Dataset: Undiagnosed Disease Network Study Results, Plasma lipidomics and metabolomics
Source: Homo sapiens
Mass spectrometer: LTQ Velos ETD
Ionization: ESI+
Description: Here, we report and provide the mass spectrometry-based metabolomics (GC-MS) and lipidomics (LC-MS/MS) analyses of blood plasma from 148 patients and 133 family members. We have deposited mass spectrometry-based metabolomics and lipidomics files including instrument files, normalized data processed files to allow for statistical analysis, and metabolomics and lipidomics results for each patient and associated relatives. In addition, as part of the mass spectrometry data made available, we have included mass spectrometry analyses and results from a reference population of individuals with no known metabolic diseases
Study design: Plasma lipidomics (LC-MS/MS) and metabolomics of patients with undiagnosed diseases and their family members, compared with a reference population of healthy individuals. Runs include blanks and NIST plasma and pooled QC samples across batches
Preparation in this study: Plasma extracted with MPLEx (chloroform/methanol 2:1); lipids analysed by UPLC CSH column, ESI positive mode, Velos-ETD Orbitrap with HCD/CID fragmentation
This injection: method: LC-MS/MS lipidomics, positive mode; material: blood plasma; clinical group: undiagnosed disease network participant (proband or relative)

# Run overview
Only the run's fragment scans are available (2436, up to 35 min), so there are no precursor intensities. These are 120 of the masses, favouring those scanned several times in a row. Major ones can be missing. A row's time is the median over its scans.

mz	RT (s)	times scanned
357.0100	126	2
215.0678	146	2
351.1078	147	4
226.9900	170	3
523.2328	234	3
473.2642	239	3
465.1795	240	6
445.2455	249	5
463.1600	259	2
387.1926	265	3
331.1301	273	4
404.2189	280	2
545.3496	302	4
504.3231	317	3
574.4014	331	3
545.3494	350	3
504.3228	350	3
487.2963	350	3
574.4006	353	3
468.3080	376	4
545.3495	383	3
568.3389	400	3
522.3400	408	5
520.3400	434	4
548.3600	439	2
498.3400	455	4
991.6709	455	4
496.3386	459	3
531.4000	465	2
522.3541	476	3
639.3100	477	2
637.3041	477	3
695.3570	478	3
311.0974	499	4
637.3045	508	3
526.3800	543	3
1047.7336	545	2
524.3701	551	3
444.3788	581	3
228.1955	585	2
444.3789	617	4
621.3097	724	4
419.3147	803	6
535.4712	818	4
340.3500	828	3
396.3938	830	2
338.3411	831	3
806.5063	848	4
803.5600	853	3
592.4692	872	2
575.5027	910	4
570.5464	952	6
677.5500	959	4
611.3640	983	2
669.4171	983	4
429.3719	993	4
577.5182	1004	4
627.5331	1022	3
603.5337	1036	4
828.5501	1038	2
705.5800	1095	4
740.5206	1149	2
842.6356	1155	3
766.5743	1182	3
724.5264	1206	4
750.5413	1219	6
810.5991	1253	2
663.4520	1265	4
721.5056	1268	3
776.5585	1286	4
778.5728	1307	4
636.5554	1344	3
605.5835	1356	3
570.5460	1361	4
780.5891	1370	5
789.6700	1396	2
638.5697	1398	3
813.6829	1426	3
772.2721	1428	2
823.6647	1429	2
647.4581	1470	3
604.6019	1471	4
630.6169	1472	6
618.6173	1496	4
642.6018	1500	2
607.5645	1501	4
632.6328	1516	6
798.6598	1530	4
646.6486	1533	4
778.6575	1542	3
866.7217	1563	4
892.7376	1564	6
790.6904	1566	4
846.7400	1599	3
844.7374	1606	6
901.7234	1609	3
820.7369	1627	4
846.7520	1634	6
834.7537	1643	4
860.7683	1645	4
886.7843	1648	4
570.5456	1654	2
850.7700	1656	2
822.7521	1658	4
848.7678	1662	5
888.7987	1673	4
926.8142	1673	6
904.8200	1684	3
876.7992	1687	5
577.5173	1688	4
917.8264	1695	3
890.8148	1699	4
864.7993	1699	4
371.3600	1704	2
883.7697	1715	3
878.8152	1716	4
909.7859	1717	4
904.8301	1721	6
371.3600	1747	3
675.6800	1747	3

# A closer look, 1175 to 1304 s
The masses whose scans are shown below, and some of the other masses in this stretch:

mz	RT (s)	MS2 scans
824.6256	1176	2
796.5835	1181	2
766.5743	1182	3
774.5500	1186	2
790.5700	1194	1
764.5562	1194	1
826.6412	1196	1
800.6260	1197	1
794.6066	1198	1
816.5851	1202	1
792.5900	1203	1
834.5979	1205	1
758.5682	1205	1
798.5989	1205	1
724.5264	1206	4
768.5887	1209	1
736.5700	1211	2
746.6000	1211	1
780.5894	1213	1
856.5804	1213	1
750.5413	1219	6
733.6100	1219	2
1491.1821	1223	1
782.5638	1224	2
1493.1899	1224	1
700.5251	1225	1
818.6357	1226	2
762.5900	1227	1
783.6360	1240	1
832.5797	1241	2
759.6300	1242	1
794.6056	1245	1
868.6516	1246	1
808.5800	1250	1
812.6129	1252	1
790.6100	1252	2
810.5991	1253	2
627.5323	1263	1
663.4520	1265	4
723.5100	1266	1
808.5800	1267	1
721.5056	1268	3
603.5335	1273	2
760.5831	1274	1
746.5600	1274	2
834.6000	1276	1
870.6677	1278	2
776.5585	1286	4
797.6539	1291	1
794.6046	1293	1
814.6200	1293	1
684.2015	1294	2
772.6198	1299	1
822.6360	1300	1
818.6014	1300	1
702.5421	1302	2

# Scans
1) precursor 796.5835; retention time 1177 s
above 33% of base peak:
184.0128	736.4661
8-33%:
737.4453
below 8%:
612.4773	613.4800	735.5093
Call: Ion formula probably C45H83NO8P+. Likely class: Glycerophospholipids.
Annotated peaks: 612.4773: C35H67NO5P+ (loss of C10H16O3)

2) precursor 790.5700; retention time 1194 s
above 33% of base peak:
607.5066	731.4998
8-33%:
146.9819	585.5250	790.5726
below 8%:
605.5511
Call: C44H82NNaO7P+; most likely C44H82NO7P as [M+Na]+. No structure assigned.
Annotated peaks: 790.5726: C44H82NNaO7P+ precursor; 731.4998: C41H73NaO7P+ (loss of C3H9N); 585.5250: C39H69O3+; 146.9819: C2H5NaO4P+

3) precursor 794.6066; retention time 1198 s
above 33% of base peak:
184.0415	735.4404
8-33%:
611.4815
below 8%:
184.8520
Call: Ion formula probably C46H85NO7P+. This scan alone may not settle the call. Some main peaks are unassigned, so the spectrum may be mixed.

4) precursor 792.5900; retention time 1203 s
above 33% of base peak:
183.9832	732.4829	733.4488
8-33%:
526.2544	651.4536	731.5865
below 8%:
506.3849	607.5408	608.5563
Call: Ion formula probably C46H83NO7P+. This scan alone may not settle the call. Some main peaks are unassigned, so the spectrum may be mixed.

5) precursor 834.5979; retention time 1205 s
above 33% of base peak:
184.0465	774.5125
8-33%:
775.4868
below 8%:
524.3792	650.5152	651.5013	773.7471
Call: Ion formula probably C48H85NO8P+. This scan alone may not settle the call.

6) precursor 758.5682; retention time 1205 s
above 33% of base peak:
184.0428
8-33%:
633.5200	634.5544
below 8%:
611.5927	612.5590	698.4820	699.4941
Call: C42H81NO8P+; most likely C42H80NO8P as [M+H]+. No structure assigned.
Annotated peaks: 634.5544: C36H77NO5P+ (loss of C6H4O3); 633.5200: C36H74O6P+ (loss of C6H7NO2)

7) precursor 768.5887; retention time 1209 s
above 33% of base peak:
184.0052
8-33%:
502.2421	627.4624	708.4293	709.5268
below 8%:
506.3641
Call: Ion formula probably C44H83NO7P+. Some main peaks are unassigned, so the spectrum may be mixed.

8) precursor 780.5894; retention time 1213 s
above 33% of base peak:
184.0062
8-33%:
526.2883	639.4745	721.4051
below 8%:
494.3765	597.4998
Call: Tentatively the lipid PE 40:3 (C45H84NO8P, [M+H-H2O]+). This scan alone may not settle the call.
Annotated peaks: 639.4745: C37H68O6P+ (loss of C8H15NO)

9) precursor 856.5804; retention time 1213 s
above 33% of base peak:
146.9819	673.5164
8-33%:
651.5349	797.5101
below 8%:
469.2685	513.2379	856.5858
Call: Tentatively the lipid PC 40:6 (C48H84NO8P, [M+Na]+).
Annotated peaks: 856.5858: C48H84NNaO8P+ precursor; 797.5101: C45H75NaO8P+ (loss of C3H9N); 513.2379: C27H39NaO6P+; 146.9819: C2H5NaO4P+

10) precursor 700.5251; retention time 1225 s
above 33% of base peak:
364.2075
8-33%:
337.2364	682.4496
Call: Ion formula probably C39H75NO7P+.

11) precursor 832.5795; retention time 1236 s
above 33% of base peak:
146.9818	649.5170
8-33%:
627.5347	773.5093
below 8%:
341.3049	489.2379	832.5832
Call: Tentatively the lipid PC 38:4 (C46H84NO8P, [M+Na]+).
Annotated peaks: 832.5832: C46H84NNaO8P+ precursor; 773.5093: C43H75NaO8P+ (loss of C3H9N); 489.2379: C25H39NaO6P+; 341.3049: C21H41O3+; 146.9818: C2H5NaO4P+

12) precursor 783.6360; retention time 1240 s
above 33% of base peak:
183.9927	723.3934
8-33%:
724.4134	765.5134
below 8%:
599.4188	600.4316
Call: Likely the lipid SM 40:3;O2 (C45H87N2O6P, [M+H]+). This scan alone may not settle the call.
Annotated peaks: 599.4188: C32H60N2O6P+ (loss of C13H28); 183.9927: C7H5O4P+•

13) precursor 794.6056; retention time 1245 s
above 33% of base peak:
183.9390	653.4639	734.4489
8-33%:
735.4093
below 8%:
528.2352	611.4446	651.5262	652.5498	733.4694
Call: Ion formula probably C46H85NO7P+. This scan alone may not settle the call. Some main peaks are unassigned, so the spectrum may be mixed.

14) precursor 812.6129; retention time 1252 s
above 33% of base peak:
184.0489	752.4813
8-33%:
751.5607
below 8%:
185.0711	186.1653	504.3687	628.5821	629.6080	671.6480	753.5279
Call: Ion formula probably C44H88NNaO8P+.
Annotated peaks: 751.5607: C42H81NaO7P+ (loss of C2H7NO)

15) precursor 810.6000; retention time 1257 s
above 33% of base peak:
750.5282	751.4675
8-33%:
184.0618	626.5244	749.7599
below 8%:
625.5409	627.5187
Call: Ion formula probably C46H85NO8P+. Some main peaks are unassigned, so the spectrum may be mixed.

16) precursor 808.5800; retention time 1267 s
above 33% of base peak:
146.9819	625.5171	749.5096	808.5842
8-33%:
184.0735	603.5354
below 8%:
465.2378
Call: Ion formula probably C44H84NNaO8P+. Likely class: Glycerophospholipids.
Annotated peaks: 808.5842: C44H84NNaO8P+ precursor; 749.5096: C41H75NaO8P+ (loss of C3H9N); 603.5354: C39H71O4+; 146.9819: C2H5NaO4P+

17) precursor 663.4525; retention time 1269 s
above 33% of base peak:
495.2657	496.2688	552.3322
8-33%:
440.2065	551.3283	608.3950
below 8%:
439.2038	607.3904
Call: Likely Tris(2,4-di-tert-butylphenyl)phosphate, CC(C)(C)c1ccc(OP(=O)(Oc2ccc(C(C)(C)C)cc2C(C)(C)C)Oc2ccc(C(C)(C)C)cc2C(C)(C)C)c(C(C)(C)C)c1 (C42H63O4P, [M+H]+).

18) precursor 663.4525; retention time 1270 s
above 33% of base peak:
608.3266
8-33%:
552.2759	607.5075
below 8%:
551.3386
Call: Composition C42H64O4P+; not identified further. This scan alone may not settle the call. Some main peaks are unassigned, so the spectrum may be mixed.

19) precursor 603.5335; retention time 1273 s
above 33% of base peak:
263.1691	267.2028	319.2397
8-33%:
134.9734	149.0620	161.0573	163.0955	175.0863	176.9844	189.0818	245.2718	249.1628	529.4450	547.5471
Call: Ion formula probably C39H71O4+. This scan alone may not settle the call. Some main peaks are unassigned, so the spectrum may be mixed.

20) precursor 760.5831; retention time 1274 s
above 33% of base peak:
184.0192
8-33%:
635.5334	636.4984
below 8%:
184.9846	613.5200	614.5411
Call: Ion formula probably C42H83NO8P+. This scan alone may not settle the call. Some main peaks are unassigned, so the spectrum may be mixed.

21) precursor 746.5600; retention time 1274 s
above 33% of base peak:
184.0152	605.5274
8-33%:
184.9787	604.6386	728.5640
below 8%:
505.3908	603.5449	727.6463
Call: Tentative formulas, best first: C41H82NO6P2+, score 0.48.

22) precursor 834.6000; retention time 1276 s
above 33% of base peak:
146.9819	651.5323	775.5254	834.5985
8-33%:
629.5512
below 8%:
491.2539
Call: Ion formula probably C46H86NNaO8P+. Likely class: Glycerophospholipids.
Annotated peaks: 834.5985: C46H86NNaO8P+ precursor; 775.5254: C43H77NaO8P+ (loss of C3H9N); 629.5512: C41H73O4+; 146.9819: C2H5NaO4P+

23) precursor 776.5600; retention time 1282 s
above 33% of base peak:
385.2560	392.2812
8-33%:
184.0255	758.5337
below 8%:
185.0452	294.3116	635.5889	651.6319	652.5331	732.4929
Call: Ion formula probably C45H79NO7P+. This scan alone may not settle the call.

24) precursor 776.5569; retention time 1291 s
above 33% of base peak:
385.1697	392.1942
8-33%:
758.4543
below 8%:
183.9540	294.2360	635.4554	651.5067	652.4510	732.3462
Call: Composition C45H79NO7P+; not identified further. Likely class: Glycerophospholipids. This scan alone may not settle the call.

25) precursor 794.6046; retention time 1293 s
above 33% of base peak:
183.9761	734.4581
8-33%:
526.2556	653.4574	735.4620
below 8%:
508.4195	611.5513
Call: Tentatively the lipid PC 38:3 (C46H86NO8P, [M+H-H2O]+). This scan alone may not settle the call.

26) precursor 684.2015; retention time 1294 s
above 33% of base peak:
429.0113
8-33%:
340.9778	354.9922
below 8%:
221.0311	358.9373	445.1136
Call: Likely siloxane background ion. This scan alone may not settle the call.

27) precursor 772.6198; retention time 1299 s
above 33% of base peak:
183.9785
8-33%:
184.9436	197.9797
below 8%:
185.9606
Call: Tentatively the lipid PC 36:0 (C44H88NO8P, [M+H-H2O]+).
Annotated peaks: 197.9797: C3H5NO7P+

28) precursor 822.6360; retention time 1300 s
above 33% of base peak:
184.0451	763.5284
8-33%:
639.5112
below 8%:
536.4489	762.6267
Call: Ion formula probably C48H89NO7P+. This scan alone may not settle the call.

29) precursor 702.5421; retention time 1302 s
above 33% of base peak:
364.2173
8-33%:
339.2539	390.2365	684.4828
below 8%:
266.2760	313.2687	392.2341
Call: C39H77NO7P+; most likely C39H76NO7P as [M+H]+. No structure assigned. This scan alone may not settle the call.
Annotated peaks: 339.2539: C20H35O4+

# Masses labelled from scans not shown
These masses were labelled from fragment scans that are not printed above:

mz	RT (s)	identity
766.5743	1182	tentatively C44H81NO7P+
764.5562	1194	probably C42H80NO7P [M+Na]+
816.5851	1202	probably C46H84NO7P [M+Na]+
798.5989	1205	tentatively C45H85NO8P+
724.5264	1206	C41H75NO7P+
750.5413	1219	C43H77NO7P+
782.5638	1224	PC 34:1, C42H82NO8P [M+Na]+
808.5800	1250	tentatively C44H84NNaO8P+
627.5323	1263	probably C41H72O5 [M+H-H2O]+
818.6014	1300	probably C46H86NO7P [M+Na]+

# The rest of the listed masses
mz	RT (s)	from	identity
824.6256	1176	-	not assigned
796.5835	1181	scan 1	tentatively C45H83NO8P+
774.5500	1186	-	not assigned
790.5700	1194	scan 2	probably C44H82NO7P [M+Na]+
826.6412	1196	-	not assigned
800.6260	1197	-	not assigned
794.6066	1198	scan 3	tentatively C46H85NO7P+ (the spectrum may be mixed)
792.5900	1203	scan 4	tentatively C46H83NO7P+ (the spectrum may be mixed)
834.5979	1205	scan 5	tentatively C48H85NO8P+
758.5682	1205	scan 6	probably C42H80NO8P [M+H]+
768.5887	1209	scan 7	tentatively C44H83NO7P+ (the spectrum may be mixed)
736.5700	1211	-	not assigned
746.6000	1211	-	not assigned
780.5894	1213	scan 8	tentatively PE 40:3, C45H84NO8P [M+H-H2O]+
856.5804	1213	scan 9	tentatively PC 40:6, C48H84NO8P [M+Na]+
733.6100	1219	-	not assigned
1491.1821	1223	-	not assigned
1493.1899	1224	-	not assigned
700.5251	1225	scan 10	tentatively C39H75NO7P+
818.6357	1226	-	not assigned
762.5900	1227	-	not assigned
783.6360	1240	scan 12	likely SM 40:3;O2, C45H87N2O6P [M+H]+
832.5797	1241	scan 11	tentatively PC 38:4, C46H84NO8P [M+Na]+
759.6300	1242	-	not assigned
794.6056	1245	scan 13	tentatively C46H85NO7P+ (the spectrum may be mixed)
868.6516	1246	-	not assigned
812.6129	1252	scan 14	tentatively C44H88NNaO8P+
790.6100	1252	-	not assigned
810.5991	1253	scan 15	tentatively C46H85NO8P+ (the spectrum may be mixed)
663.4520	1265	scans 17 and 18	likely Tris(2,4-di-tert-butylphenyl)phosphate, C42H63O4P [M+H]+, usually a lab contaminant
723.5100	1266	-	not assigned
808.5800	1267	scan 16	tentatively C44H84NNaO8P+
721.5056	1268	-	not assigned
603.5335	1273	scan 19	tentatively C39H71O4+ (the spectrum may be mixed)
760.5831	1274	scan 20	tentatively C42H83NO8P+ (the spectrum may be mixed)
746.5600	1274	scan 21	not assigned
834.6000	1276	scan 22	tentatively C46H86NNaO8P+
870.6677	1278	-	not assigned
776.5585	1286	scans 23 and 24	tentatively C45H79NO7P+
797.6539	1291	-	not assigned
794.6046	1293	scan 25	tentatively PC 38:3, C46H86NO8P [M+H-H2O]+
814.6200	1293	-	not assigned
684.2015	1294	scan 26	probably a siloxane background ion
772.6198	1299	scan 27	tentatively PC 36:0, C44H88NO8P [M+H-H2O]+
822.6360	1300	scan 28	tentatively C48H89NO7P+
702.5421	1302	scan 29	probably C39H76NO7P [M+H]+